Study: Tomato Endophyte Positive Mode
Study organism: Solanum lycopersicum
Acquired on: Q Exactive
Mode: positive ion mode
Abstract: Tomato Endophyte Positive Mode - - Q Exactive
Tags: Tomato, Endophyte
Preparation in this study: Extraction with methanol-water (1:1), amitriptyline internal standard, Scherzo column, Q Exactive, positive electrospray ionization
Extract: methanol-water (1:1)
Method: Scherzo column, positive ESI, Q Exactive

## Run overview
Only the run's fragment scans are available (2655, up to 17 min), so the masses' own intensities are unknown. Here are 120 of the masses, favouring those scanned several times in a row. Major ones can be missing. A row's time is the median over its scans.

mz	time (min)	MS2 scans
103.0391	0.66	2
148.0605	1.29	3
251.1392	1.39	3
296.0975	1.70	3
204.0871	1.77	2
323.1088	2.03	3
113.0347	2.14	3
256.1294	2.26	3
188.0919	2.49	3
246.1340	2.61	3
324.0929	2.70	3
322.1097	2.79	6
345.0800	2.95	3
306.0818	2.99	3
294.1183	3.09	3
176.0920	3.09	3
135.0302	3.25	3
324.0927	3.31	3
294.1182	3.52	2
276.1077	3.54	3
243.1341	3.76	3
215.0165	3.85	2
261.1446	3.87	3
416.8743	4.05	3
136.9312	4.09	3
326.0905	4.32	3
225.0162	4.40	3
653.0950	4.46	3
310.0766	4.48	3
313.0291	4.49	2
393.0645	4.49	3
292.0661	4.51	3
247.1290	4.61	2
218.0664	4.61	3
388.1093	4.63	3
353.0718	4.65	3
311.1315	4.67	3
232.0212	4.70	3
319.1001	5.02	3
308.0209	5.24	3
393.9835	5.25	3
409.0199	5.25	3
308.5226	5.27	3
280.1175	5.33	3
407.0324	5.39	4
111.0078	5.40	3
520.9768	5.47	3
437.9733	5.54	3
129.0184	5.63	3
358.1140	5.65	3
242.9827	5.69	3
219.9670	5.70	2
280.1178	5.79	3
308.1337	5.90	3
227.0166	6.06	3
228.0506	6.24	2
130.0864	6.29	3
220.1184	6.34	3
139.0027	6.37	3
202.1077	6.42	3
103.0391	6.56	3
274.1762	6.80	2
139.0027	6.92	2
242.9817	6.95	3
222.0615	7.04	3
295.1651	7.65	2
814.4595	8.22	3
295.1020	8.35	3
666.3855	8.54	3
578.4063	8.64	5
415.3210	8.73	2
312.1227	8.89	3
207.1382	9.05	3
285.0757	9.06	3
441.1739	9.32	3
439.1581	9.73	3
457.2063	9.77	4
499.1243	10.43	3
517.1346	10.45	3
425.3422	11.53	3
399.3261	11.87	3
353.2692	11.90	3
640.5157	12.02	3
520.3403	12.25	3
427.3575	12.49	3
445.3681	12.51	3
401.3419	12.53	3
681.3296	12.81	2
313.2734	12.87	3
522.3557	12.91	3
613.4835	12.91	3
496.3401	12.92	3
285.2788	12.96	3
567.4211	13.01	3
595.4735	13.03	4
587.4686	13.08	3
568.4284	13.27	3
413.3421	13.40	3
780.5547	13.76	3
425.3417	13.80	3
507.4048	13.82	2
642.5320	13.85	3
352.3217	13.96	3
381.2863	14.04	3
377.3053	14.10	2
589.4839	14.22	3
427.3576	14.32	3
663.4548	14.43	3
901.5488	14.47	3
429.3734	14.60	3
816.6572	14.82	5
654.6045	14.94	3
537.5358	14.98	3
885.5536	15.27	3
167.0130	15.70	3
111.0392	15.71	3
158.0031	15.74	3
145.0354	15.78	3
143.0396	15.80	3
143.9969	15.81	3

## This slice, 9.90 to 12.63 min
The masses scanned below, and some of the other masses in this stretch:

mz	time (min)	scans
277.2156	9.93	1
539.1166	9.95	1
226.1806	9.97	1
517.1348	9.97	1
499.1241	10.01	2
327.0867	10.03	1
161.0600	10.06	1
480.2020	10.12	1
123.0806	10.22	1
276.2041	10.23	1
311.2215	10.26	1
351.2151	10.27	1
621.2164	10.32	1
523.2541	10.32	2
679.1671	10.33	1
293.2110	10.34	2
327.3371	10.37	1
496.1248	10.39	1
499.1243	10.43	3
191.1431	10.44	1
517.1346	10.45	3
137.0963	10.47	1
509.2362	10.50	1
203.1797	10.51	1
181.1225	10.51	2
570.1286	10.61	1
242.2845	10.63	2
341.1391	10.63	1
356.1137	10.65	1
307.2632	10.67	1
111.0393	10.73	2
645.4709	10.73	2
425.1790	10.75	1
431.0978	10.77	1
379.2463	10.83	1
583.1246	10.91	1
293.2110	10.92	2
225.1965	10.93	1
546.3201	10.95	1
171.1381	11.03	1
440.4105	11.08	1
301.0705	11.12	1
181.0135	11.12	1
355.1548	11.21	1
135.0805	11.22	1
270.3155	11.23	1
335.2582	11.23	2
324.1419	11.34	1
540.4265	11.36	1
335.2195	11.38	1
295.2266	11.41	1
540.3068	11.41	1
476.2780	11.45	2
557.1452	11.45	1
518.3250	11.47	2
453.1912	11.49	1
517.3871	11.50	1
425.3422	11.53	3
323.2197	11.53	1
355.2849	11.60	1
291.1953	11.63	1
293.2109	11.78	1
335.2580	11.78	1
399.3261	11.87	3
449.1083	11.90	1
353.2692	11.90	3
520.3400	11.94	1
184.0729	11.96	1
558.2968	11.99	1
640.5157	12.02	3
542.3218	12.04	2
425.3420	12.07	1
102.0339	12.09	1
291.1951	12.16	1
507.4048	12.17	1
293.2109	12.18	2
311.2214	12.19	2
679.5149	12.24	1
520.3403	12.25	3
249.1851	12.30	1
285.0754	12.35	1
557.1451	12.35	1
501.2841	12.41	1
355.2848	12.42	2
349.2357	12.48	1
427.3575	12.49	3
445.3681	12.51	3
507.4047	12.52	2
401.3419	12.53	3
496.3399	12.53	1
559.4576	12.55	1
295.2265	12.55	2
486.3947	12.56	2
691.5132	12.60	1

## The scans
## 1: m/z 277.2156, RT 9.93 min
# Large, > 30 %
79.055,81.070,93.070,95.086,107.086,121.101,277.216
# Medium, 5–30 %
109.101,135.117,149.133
Ion formula C18H29O2+; adduct and structure open. Estimated probability 1.00.
Annotated peaks: 79.055 = C6H7+; 81.070 = C6H9+; 93.070 = C7H9+; 95.086 = C7H11+; 107.086 = C8H11+; 109.101 = C8H13+; 121.101 = C9H13+; 135.117 = C10H15+; 149.133 = C11H17+; 277.216 = precursor

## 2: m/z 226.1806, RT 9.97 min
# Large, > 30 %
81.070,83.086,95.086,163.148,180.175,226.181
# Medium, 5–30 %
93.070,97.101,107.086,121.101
Level 3: related to the [M+H-H2O]+ ion of Brassylic acid, O=C(O)CCCCCCCCCCCC(=O)O, with +HN -O (-0.9840 Da). Ion formula C13H24NO2+. Probably O replaced by NH (such as acid to amide); the site is not known. Treat the relationship as a lead only.
Annotated peaks: 81.070 = C6H9+; 83.086 = C6H11+; 93.070 = C7H9+; 95.086 = C7H11+; 97.101 = C7H13+; 107.086 = C8H11+; 121.101 = C9H13+; 163.148 = C12H19+; 180.175 = C12H22N+; 226.181 = precursor

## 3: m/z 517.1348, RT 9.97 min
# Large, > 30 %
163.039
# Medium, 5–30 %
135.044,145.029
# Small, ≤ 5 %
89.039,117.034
[M+H]+ of C25H24O12: Isochlorogenic acid A, O=C(C=Cc1ccc(O)c(O)c1)OC1CC(O)(C(=O)O)CC(OC(=O)C=Cc2ccc(O)c(O)c2)C1O, or an isomer much like it. Estimated probability 0.95. Class: Organooxygen compounds.
Annotated peaks: 117.034 = C8H5O+; 135.044 = C8H7O2+; 145.029 = C9H5O2+; 163.039 = C9H7O3+
Chance of each structure for C25H24O12 [M+H]+: Isochlorogenic acid A, O=C(C=Cc1ccc(O)c(O)c1)OC1CC(O)(C(=O)O)CC(OC(=O)C=Cc2ccc(O)c(O)c2)C1O 0.42; 3,4-di-O-caffeoylquinic acid, O=C(C=Cc1ccc(O)c(O)c1)OC1CC(O)(C(=O)O)CC(O)C1OC(=O)C=Cc1ccc(O)c(O)c1 0.17; Cynarin, O=C(C=Cc1ccc(O)c(O)c1)OC1CC(OC(=O)C=Cc2ccc(O)c(O)c2)(C(=O)O)CC(O)C1O 0.13; 1,4-Dicaffeoylquinic acid, O=C(C=Cc1ccc(O)c(O)c1)OC1C(O)CC(OC(=O)C=Cc2ccc(O)c(O)c2)(C(=O)O)CC1O 0.06; other 0.22

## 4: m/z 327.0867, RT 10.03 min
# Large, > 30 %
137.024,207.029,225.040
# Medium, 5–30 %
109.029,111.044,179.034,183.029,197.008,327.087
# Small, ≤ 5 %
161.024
Ion formula C18H15O6+; adduct and structure open. Estimated probability 0.99.
Annotated peaks: 109.029 = C6H5O2+; 111.044 = C6H7O2+; 137.024 = C7H5O3+; 161.024 = C9H5O3+; 179.034 = C9H7O4+; 183.029 = C8H7O5+; 197.008 = C8H5O6+; 207.029 = C10H7O5+; 225.040 = C10H9O6+; 327.087 = precursor

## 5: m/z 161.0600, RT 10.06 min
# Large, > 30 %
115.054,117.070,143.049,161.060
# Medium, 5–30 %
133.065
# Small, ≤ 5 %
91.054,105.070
C10H9O2+; most likely C10H8O2 as [M+H]+. No structure assigned. Estimated probability 0.88.
Annotated peaks: 115.054 = C9H7+; 117.070 = C9H9+; 133.065 = C9H9O+; 143.049 = C10H7O+; 161.060 = precursor

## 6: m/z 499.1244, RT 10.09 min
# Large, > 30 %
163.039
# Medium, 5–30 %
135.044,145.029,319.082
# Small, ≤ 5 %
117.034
C25H24O12, seen as [M+H-H2O]+. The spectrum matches Isochlorogenic acid A, O=C(C=Cc1ccc(O)c(O)c1)OC1CC(O)(C(=O)O)CC(OC(=O)C=Cc2ccc(O)c(O)c2)C1O (MSI level 2). The spectrum does not separate it from Cynarin (O=C(C=Cc1ccc(O)c(O)c1)OC1CC(OC(=O)C=Cc2ccc(O)c(O)c2)(C(=O)O)CC(O)C1O). Belongs to Organic oxygen compounds > Organooxygen compounds.
Annotated peaks: 117.034 = C8H5O+; 135.044 = C8H7O2+; 145.029 = C9H5O2+; 163.039 = C9H7O3+; 319.082 = C16H15O7+

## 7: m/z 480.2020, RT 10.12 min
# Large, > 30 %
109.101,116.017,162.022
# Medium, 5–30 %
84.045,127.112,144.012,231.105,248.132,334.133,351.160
C19H34N3O9S+; most likely C19H33N3O9S as [M+H]+. No structure assigned. Estimated probability 0.97. Class: Carboxylic acids and derivatives.
Annotated peaks: 84.045 = C4H6NO+; 109.101 = C8H13+; 116.017 = C4H6NOS+; 127.112 = C8H15O+; 144.012 = C5H6NO2S+; 162.022 = C5H8NO3S+; 231.105 = C11H19O3S+; 248.132 = C11H22NO3S+; 334.133 = C14H24NO6S+; 351.160 = C14H27N2O6S+
Chance of each structure for C19H33N3O9S [M+H]+: CCCCCCC(SCC(NC(=O)CCC(N)C(=O)O)C(=O)NCC(=O)O)C(O)C(=O)O (in silico) 0.11; NC(CCC(=O)NC(CSC(CCCCCCO)CC(=O)O)C(=O)NCC(=O)O)C(=O)O (in silico) 0.04; other 0.85

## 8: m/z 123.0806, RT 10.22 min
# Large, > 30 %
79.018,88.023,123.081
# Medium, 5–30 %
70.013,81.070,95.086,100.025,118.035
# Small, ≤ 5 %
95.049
C8H11O+; most likely C8H10O as [M+H]+. No structure assigned. Estimated probability 0.99.
Annotated peaks: 79.018 = C5H3O+; 81.070 = C6H9+; 95.049 = C6H7O+; 95.086 = C7H11+; 123.081 = precursor
Chance of each structure for C8H10O [M+H]+: 4-Ethylphenol, CCc1ccc(O)cc1 0.13; 1-Phenylethanol, CC(O)c1ccccc1 0.05; 2-Methylbenzyl alcohol, Cc1ccccc1CO 0.04; 2,6-Xylenol, Cc1cccc(C)c1O 0.03; other 0.75

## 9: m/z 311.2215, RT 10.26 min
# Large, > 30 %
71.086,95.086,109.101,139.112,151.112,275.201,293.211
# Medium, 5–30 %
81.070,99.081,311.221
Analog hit: FA 18:3;O | [M+H]+ | delta +15.9949 | +O. Likely C18H30O4, observed as [M+H]+. Treat the relationship as a lead only.
Annotated peaks: 71.086 = C5H11+; 81.070 = C6H9+; 95.086 = C7H11+; 99.081 = C6H11O+; 109.101 = C8H13+; 139.112 = C9H15O+; 151.112 = C10H15O+; 293.211 = C18H29O3+; 311.221 = precursor

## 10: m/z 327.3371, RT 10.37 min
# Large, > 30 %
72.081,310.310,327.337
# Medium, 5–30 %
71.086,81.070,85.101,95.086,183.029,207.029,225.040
Level 3: C20H42N2O | [M+H]+ | palmitoylputrescine or isomer | CCCCCCCCCCCCCCCC(=O)NCCCCN Chain, branch and double-bond positions are not determined.
Annotated peaks: 71.086 = C5H11+; 72.081 = C4H10N+; 81.070 = C6H9+; 85.101 = C6H13+; 95.086 = C7H11+; 310.310 = C20H40NO+; 327.337 = precursor

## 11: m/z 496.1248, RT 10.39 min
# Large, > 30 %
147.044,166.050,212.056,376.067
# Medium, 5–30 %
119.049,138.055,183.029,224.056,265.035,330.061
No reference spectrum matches. Formula candidates: C25H22NO10+ 0.78. If C25H22NO10+: fragment formulas: 376.067 C17H14NO9+, 330.061 C16H12NO7+, 265.035 C12H9O7+, 224.056 C10H10NO5+, 212.056 C9H10NO5+, 183.029 C8H7O5+, 166.050 C8H8NO3+, 147.044 C9H7O2+, 138.055 C7H8NO2+, 119.049 C8H7O+.

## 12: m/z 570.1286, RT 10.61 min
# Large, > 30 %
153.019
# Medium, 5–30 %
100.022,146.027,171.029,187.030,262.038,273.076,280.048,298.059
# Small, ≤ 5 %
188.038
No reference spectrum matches. Formula candidates: C24H28NO13S+ 0.88. Top candidate: [M+NH4]+ of C24H24O13S. If C24H28NO13S+: assigned product ions: 298.059 C9H16NO8S+, 280.048 C9H14NO7S+, 273.076 C15H13O5+, 262.038 C9H12NO6S+, 171.029 C7H7O5+, 153.019 C7H5O4+.

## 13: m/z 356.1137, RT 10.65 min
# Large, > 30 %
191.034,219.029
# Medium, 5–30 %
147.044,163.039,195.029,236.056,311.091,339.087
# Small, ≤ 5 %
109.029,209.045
Ion formula C19H18NO6+; adduct and structure open. Estimated probability 0.98. Class: Flavonoids.
Annotated peaks: 109.029 = C6H5O2+; 147.044 = C9H7O2+; 163.039 = C9H7O3+; 191.034 = C10H7O4+; 195.029 = C9H7O5+; 209.045 = C10H9O5+; 219.029 = C11H7O5+; 236.056 = C11H10NO5+; 311.091 = C18H15O5+; 339.087 = C19H15O6+

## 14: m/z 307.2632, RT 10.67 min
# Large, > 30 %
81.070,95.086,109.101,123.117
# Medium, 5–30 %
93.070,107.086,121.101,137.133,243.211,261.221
C20H35O2+; most likely C20H34O2 as [M+H]+. No structure assigned. Estimated probability 0.97. Class: Fatty Acyls.
Annotated peaks: 81.070 = C6H9+; 93.070 = C7H9+; 95.086 = C7H11+; 107.086 = C8H11+; 109.101 = C8H13+; 121.101 = C9H13+; 123.117 = C9H15+; 137.133 = C10H17+; 243.211 = C18H27+; 261.221 = C18H29O+

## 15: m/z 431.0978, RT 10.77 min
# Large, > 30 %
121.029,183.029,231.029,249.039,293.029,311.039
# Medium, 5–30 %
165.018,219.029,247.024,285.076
Ion formula C21H19O10+; adduct and structure open. Estimated probability 0.99.
Annotated peaks: 121.029 = C7H5O2+; 165.018 = C8H5O4+; 183.029 = C8H7O5+; 219.029 = C11H7O5+; 231.029 = C12H7O5+; 247.024 = C12H7O6+; 249.039 = C12H9O6+; 285.076 = C16H13O5+; 293.029 = C13H9O8+; 311.039 = C13H11O9+

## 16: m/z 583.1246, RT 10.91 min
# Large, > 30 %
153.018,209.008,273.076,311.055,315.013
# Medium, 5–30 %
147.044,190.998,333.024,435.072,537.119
Tentative composition C32H23O11+. Estimated probability 0.78.
Annotated peaks: 147.044 = C9H7O2+; 153.018 = C7H5O4+; 209.008 = C9H5O6+; 273.076 = C15H13O5+; 311.055 = C17H11O6+; 333.024 = C15H9O9+; 435.072 = C23H15O9+; 537.119 = C31H21O9+

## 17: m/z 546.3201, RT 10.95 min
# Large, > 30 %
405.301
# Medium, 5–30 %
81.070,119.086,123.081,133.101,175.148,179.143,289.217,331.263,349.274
Ion formula C27H49NO8P+; adduct and structure open. Estimated probability 0.96.
Annotated peaks: 81.070 = C6H9+; 119.086 = C9H11+; 123.081 = C8H11O+; 133.101 = C10H13+; 175.148 = C13H19+; 179.143 = C12H19O+; 289.217 = C19H29O2+; 331.263 = C22H35O2+; 349.274 = C22H37O3+; 405.301 = C25H41O4+

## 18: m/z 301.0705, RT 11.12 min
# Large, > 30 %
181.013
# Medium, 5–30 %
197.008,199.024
Tentative composition C16H13O6+. Estimated probability 0.88.
Annotated peaks: 181.013 = C8H5O5+; 197.008 = C8H5O6+; 199.024 = C8H7O6+

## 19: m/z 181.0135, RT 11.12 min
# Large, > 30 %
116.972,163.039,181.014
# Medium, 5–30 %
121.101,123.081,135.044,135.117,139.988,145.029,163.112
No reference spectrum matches. Formula: undetermined.

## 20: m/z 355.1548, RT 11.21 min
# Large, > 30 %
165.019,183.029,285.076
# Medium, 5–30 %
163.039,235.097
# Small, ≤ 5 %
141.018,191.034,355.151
Ion formula C21H23O5+; adduct and structure open. Estimated probability 1.00. Class: Flavonoids.
Annotated peaks: 163.039 = C9H7O3+; 165.019 = C8H5O4+; 183.029 = C8H7O5+; 235.097 = C13H15O4+; 285.076 = C16H13O5+; 355.151 = precursor

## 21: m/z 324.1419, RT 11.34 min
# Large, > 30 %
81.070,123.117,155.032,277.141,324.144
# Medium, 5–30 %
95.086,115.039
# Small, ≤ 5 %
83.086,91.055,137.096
C14H23NNaO6+; most likely C14H23NO6 as [M+Na]+. No structure assigned. Estimated probability 0.95.
Annotated peaks: 81.070 = C6H9+; 83.086 = C6H11+; 91.055 = C7H7+; 95.086 = C7H11+; 115.039 = C5H7O3+; 123.117 = C9H15+; 137.096 = C9H13O+; 155.032 = C5H8NaO4+; 324.144 = precursor

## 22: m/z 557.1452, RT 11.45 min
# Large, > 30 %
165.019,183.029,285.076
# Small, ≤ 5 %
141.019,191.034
Ion formula C31H25O10+; adduct and structure open. Estimated probability 0.95.
Annotated peaks: 141.019 = C6H5O4+; 165.019 = C8H5O4+; 183.029 = C8H7O5+; 285.076 = C16H13O5+

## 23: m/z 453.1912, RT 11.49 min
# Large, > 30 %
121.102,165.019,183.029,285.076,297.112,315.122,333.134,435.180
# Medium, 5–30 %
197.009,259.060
Ion formula C26H29O7+; adduct and structure open. Estimated probability 0.91.
Annotated peaks: 121.102 = C9H13+; 165.019 = C8H5O4+; 183.029 = C8H7O5+; 197.009 = C8H5O6+; 259.060 = C14H11O5+; 285.076 = C16H13O5+; 297.112 = C18H17O4+; 315.122 = C18H19O5+; 333.134 = C18H21O6+; 435.180 = C26H27O6+

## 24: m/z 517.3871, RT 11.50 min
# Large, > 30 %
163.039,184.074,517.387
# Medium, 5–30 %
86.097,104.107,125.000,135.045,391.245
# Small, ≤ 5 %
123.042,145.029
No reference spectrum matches. Formula: undetermined. By mass alone: 104.107 C5H14NO+, 86.097 C5H12N+.

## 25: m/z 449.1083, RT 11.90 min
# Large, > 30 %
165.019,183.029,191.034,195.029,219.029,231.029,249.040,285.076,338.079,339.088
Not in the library, but it fragments like Hemiphloin (O=C1CC(c2ccc(O)cc2)Oc2cc(O)c(C3OC(CO)C(O)C(O)C3O)c(O)c21) offset by +13.9793 = +O -H2. So [M+H]+ of C21H20O11. Treat the relationship as a lead only.
Annotated peaks: 165.019 = C8H5O4+; 183.029 = C8H7O5+; 191.034 = C10H7O4+; 195.029 = C9H7O5+; 219.029 = C11H7O5+; 231.029 = C12H7O5+; 249.040 = C12H9O6+; 285.076 = C16H13O5+; 339.088 = C19H15O6+

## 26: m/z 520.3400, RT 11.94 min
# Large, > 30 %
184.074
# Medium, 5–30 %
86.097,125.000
Lipid: LPC 18:2 (C26H50NO7P, [M+H]+).
Annotated peaks: 86.097 = C5H12N+; 125.000 = C2H6O4P+; 184.074 = C5H15NO4P+

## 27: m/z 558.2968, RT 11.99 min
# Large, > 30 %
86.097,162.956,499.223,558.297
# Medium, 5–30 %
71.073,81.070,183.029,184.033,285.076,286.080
Comes out with scan 26, and together they fit one molecule, C26H50NO7P, as [M+H]+ there and [M+K]+ here. That would make the ion C26H50KNO7P+.
Annotated peaks: 81.070 = C6H9+; 86.097 = C5H12N+; 162.956 = C2H5KO4P+; 499.223 = C23H41KO7P+; 558.297 = precursor

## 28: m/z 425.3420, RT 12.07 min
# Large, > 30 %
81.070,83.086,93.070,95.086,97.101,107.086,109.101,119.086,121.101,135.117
Ion formula C29H45O2+; adduct and structure open. Estimated probability 0.99. Class: Steroids and steroid derivatives.
Annotated peaks: 81.070 = C6H9+; 83.086 = C6H11+; 93.070 = C7H9+; 95.086 = C7H11+; 97.101 = C7H13+; 107.086 = C8H11+; 109.101 = C8H13+; 119.086 = C9H11+; 121.101 = C9H13+; 135.117 = C10H15+

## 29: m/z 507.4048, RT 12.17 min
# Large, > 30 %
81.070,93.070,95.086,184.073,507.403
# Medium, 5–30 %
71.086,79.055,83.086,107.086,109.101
Level 4: C31H55O5+.
Annotated peaks: 71.086 = C5H11+; 79.055 = C6H7+; 81.070 = C6H9+; 83.086 = C6H11+; 93.070 = C7H9+; 95.086 = C7H11+; 107.086 = C8H11+; 109.101 = C8H13+; 507.403 = precursor

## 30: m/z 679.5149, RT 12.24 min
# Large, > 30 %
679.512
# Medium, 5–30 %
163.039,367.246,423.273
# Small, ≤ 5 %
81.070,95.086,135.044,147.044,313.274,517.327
C38H72NaO8+; most likely C38H72O8 as [M+Na]+. No structure assigned. Estimated probability 0.87.
Annotated peaks: 81.070 = C6H9+; 95.086 = C7H11+; 135.044 = C8H7O2+; 147.044 = C9H7O2+; 163.039 = C9H7O3+; 313.274 = C19H37O3+; 367.246 = C19H36NaO5+; 423.273 = C22H40NaO6+; 679.512 = precursor

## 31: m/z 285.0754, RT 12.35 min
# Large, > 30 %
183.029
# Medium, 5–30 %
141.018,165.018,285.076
C16H13O5+; most likely C16H12O5 as [M+H]+. No structure assigned. Estimated probability 0.73.
Annotated peaks: 141.018 = C6H5O4+; 165.018 = C8H5O4+; 183.029 = C8H7O5+; 285.076 = precursor

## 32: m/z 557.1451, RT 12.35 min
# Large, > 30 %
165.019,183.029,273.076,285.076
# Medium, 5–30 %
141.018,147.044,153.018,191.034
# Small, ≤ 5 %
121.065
Ion formula C31H25O10+; adduct and structure open. Estimated probability 0.95.
Annotated peaks: 121.065 = C8H9O+; 141.018 = C6H5O4+; 147.044 = C9H7O2+; 153.018 = C7H5O4+; 165.019 = C8H5O4+; 183.029 = C8H7O5+; 191.034 = C10H7O4+; 273.076 = C15H13O5+; 285.076 = C16H13O5+

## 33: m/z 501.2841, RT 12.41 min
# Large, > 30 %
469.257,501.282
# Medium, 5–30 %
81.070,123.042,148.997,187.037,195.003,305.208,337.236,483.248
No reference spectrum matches. Formula: undetermined. Precursor loses CH4O to 469.257. By mass alone: 81.070 C6H9+.

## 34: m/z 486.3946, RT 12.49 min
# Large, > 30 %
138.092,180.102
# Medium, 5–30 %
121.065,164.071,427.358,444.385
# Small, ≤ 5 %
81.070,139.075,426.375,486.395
Ion formula C31H52NO3+; adduct and structure open. Estimated probability 0.98.
Annotated peaks: 121.065 = C8H9O+; 138.092 = C8H12NO+; 139.075 = C8H11O2+; 164.071 = C9H10NO2+; 180.102 = C10H14NO2+; 427.358 = C29H47O2+; 444.385 = C29H50NO2+; 486.395 = precursor

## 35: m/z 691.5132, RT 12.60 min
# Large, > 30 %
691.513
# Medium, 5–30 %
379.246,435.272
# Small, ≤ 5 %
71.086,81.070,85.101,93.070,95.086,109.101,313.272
C39H72NaO8+; most likely C39H72O8 as [M+Na]+. No structure assigned. Estimated probability 0.98. Class: Fatty Acyls.
Annotated peaks: 71.086 = C5H11+; 81.070 = C6H9+; 93.070 = C7H9+; 95.086 = C7H11+; 109.101 = C8H13+; 379.246 = C20H36NaO5+; 435.272 = C23H40NaO6+; 691.513 = precursor
Chance of each structure for C39H72O8 [M+Na]+: CCCCCC(O)C=CC1C(O)CC(O)C1CCCCCCC(=O)OCC(O)COC(=O)CCCCCCCCCCCCC(C)C 0.07; CCCCCCCCCCCCCCCC(=O)OCC(O)COC(=O)CCCCCCC1C(O)CC(O)C1C=CC(O)CCCCC 0.04; other 0.89

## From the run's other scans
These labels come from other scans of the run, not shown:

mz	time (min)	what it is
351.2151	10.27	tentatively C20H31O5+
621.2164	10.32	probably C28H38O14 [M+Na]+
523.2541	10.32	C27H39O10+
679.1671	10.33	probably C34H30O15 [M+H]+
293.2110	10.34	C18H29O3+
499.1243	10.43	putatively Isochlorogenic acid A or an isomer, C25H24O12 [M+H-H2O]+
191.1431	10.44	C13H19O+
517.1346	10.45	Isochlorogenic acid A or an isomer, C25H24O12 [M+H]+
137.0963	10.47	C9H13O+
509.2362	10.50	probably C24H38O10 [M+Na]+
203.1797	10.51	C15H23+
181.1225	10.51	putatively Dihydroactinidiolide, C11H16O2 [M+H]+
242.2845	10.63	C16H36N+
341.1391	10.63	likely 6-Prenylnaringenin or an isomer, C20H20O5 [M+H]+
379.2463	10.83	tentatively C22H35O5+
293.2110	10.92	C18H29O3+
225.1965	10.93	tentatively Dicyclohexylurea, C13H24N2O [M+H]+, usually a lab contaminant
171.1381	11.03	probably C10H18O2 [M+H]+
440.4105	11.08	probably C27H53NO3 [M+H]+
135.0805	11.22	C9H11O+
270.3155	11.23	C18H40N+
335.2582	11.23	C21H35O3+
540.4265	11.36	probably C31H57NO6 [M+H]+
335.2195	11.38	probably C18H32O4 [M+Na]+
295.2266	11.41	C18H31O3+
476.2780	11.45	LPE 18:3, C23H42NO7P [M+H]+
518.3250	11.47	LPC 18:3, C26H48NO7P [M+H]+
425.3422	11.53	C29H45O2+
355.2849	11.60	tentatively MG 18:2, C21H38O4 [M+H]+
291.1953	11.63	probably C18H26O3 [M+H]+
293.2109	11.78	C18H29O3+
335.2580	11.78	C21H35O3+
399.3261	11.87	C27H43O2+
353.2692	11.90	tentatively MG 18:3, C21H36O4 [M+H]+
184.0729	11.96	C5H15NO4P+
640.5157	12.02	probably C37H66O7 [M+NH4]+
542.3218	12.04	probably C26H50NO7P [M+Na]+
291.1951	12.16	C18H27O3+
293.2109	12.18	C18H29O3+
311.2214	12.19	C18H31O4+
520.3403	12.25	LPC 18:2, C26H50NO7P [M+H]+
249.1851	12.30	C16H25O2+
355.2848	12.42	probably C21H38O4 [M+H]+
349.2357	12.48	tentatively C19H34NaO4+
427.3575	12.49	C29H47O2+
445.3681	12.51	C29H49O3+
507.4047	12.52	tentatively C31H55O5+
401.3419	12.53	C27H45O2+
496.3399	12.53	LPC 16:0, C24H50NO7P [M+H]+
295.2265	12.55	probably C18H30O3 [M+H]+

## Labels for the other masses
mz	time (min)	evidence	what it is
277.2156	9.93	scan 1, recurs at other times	C18H29O2+ (perhaps background, or a peak's tail)
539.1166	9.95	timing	probably [M+Na]+ of the molecule that gives 517.1348 (Isochlorogenic acid A or an isomer)
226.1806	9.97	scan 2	C13H24NO2+
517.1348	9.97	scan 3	Isochlorogenic acid A or an isomer, C25H24O12 [M+H]+
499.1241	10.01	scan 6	putatively Isochlorogenic acid A or an isomer, C25H24O12 [M+H-H2O]+
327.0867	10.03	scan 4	C18H15O6+
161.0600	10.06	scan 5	probably C10H8O2 [M+H]+
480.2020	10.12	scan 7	probably C19H33N3O9S [M+H]+
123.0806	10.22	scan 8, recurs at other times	probably C8H10O [M+H]+ (perhaps background, or a peak's tail)
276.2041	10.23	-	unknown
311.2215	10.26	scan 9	probably C18H30O4 [M+H]+
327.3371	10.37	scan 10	tentatively palmitoylputrescine or an isomer, C20H42N2O [M+H]+
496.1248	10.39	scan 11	unknown
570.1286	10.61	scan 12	unknown
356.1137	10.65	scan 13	C19H18NO6+
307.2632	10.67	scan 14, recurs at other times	probably C20H34O2 [M+H]+ (perhaps background, or a peak's tail)
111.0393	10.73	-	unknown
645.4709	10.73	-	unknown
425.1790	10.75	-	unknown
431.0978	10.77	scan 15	C21H19O10+
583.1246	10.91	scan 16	tentatively C32H23O11+
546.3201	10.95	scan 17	C27H49NO8P+
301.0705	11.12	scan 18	tentatively C16H13O6+
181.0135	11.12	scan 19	unknown
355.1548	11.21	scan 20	C21H23O5+
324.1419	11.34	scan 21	probably C14H23NO6 [M+Na]+
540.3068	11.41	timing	probably [M+Na]+ of the molecule that gives 518.3250 (LPC 18:3)
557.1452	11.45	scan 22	C31H25O10+
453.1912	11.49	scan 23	C26H29O7+
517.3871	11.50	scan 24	unknown
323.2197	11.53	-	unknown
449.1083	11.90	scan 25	probably C21H20O11 [M+H]+
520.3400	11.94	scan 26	LPC 18:2, C26H50NO7P [M+H]+
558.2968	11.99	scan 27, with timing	probably [M+K]+ of the molecule that gives 520.3400 (LPC 18:2)
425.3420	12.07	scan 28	C29H45O2+
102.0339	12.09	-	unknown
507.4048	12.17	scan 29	C31H55O5+
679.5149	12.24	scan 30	probably C38H72O8 [M+Na]+
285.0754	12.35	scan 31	probably C16H12O5 [M+H]+
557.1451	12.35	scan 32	C31H25O10+
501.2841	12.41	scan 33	unknown
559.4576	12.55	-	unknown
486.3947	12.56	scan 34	C31H52NO3+
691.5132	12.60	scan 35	probably C39H72O8 [M+Na]+

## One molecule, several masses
- At 9.97 min, 2 masses probably come from one molecule, Isochlorogenic acid A or an isomer (C25H24O12): 517.1348 [M+H]+ and 539.1166 [M+Na]+.
- At 11.47 min, 2 masses probably come from one molecule, LPC 18:3 (C26H48NO7P): 518.3250 [M+H]+ and 540.3068 [M+Na]+.
- At 11.94 min, 2 masses probably come from one molecule, LPC 18:2 (C26H50NO7P): 520.3400 [M+H]+ and 558.2968 [M+K]+.